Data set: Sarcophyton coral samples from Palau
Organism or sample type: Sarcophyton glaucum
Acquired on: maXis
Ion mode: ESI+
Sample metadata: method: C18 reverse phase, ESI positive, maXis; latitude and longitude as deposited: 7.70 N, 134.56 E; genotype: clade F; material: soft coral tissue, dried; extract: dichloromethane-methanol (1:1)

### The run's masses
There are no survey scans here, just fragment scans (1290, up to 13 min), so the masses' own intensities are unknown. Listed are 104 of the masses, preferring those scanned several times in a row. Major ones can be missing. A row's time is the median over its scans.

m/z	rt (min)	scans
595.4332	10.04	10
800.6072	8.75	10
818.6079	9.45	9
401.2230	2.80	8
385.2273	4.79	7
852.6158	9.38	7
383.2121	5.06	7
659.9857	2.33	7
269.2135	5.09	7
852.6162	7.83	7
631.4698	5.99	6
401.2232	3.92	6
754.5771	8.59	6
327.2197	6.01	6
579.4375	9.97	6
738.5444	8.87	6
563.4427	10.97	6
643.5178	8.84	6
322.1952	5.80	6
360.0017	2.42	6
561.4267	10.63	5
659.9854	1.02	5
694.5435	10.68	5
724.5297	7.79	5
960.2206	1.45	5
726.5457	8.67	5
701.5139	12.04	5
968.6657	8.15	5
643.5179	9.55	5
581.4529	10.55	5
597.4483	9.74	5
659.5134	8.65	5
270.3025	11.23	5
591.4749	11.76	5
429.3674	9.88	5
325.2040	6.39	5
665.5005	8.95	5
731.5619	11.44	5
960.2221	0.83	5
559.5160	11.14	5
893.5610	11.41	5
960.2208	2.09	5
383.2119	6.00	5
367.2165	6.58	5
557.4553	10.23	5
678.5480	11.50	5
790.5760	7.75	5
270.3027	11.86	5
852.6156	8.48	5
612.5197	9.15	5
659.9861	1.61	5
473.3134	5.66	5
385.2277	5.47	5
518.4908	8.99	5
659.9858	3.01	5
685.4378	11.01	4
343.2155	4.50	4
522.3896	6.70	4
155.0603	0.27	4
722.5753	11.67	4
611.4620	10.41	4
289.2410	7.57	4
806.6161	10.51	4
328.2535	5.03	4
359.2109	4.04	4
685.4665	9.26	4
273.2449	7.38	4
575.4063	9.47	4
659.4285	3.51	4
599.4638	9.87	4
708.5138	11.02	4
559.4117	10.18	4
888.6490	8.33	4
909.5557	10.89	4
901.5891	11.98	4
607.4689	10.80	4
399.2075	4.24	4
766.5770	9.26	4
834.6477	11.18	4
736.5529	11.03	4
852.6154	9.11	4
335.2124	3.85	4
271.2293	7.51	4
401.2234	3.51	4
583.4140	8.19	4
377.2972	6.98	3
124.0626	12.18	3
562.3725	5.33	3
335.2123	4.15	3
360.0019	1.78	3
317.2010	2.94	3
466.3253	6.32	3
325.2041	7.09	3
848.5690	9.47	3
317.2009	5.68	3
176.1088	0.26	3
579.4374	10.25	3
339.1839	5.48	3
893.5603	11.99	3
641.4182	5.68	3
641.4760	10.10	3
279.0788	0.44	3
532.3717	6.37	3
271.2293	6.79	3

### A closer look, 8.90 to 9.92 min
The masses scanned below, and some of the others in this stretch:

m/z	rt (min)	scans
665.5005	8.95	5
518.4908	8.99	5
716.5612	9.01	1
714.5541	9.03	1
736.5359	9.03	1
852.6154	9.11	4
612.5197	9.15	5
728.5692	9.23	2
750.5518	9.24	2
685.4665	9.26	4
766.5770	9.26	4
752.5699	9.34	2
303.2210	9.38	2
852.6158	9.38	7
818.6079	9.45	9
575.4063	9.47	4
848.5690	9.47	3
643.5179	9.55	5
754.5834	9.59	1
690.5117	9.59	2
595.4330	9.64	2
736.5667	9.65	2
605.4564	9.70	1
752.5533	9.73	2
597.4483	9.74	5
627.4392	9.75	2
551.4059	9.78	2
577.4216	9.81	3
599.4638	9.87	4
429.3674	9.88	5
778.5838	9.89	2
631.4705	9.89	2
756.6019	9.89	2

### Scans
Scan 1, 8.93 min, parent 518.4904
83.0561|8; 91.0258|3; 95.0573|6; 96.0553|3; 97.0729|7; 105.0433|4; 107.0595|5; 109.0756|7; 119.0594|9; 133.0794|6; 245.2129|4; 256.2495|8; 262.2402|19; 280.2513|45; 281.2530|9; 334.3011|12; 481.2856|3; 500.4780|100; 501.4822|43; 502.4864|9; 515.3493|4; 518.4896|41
Neutral losses: H2O to 500.4780. By mass alone: 109.0756 C6H9N2+. No confident formula. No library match.

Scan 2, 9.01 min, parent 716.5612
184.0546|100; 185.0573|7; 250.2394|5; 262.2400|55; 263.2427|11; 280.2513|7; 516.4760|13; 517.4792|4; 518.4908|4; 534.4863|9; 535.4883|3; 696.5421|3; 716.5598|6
Tentative composition C40H76NO9+. The selected precursor is its M+2 isotope peak.

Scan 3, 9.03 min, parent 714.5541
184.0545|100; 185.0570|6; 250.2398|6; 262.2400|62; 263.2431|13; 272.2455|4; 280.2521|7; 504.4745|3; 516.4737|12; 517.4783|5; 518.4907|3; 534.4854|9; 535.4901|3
Tentative composition C40H76NO9+. This scan alone may not settle the call. Some main peaks are unassigned, so the spectrum may be mixed.

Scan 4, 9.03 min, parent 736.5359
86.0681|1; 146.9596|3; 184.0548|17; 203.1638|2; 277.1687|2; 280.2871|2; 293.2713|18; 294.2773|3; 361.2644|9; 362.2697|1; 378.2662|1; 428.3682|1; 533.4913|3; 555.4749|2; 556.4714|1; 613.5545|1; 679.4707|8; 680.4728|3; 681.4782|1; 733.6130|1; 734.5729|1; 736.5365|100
Tentative composition C40H75NNaO9+. Another ion of the same compound would help confirm this.

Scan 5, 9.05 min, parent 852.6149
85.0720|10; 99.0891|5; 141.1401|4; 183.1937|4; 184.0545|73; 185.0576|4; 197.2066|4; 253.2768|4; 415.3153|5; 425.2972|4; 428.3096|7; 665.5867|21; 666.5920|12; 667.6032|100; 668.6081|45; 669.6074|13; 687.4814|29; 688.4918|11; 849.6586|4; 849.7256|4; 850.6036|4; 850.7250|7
Tentative composition C48H87NO9P+. Estimated probability 0.52.
Peaks: 666.5920 C45H78O3+• | 667.6032 C45H79O3+ (C3H8NO6P lost) | 688.4918 C37H71NO8P+ (C11H16O lost)

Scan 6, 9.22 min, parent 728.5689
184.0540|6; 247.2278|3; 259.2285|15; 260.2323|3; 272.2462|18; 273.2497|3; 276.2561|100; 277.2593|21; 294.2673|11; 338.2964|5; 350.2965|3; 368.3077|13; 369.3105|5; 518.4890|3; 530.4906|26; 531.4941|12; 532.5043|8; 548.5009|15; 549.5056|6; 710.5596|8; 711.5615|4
Tentative composition C41H78NO9+. This scan alone may not settle the call.

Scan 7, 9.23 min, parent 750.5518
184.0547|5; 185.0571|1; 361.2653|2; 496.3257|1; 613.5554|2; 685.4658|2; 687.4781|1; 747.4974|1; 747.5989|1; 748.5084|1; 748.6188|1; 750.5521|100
Tentative composition C41H77NNaO9+. Another ion of the same compound would help confirm this.

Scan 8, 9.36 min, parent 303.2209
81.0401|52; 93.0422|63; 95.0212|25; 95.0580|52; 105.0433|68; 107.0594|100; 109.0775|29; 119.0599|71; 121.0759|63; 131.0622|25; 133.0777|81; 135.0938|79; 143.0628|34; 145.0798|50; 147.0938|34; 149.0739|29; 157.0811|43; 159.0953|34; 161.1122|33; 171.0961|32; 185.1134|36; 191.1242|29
No confident formula. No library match.

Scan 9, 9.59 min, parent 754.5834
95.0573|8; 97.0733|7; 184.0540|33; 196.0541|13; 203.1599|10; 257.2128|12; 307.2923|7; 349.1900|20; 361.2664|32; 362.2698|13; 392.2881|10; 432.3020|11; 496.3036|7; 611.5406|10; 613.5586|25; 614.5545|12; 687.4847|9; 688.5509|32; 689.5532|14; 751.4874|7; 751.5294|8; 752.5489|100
No confident formula. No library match.

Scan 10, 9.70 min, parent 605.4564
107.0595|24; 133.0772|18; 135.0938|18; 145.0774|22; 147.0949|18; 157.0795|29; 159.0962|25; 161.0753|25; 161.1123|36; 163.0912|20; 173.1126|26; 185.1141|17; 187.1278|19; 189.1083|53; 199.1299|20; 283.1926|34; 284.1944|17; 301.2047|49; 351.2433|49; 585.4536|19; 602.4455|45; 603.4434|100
No confident formula. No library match.

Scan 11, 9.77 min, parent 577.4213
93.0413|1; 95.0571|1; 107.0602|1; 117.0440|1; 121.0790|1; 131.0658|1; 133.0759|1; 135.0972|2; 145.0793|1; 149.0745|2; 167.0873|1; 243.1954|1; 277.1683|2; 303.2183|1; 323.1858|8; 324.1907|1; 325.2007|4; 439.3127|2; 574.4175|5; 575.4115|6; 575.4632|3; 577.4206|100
By mass alone: 133.0759 C8H9N2+, 107.0602 C6H7N2+. No confident formula. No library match.

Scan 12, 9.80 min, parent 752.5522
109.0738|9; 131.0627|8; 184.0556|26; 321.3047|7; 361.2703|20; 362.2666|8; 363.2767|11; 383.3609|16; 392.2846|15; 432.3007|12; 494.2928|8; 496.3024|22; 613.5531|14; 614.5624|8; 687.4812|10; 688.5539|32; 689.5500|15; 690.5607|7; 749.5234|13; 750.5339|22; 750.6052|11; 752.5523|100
No confident formula. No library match.

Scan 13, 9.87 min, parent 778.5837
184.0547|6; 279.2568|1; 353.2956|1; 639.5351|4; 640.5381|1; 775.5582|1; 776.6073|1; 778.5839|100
Tentative composition C43H81NNaO9+. Another ion of the same compound would help confirm this.

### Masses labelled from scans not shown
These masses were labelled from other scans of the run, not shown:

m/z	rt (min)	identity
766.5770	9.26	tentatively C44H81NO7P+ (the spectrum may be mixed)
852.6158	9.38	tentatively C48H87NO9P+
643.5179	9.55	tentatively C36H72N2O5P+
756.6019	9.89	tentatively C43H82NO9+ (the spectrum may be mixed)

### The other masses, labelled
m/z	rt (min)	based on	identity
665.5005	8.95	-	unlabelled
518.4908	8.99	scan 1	unlabelled
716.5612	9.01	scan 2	perhaps an isotope peak of C40H76NO9+
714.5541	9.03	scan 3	tentatively C40H76NO9+ (the spectrum may be mixed)
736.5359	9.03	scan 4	tentatively C40H75NNaO9+
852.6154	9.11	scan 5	tentatively C48H87NO9P+
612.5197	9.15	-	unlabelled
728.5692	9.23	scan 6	tentatively C41H78NO9+
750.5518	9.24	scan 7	tentatively C41H77NNaO9+
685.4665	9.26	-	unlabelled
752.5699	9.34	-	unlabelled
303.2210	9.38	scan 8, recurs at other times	unlabelled (perhaps background, or a peak's tail)
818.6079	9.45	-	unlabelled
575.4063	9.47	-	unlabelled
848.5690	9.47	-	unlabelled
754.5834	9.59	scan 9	unlabelled
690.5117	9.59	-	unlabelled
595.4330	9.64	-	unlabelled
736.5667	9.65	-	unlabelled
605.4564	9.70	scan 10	unlabelled
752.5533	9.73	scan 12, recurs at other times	unlabelled (perhaps background, or a peak's tail)
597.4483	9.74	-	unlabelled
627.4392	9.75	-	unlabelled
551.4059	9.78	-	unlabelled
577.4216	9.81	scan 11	unlabelled
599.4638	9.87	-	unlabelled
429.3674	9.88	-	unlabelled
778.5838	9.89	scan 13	tentatively C43H81NNaO9+
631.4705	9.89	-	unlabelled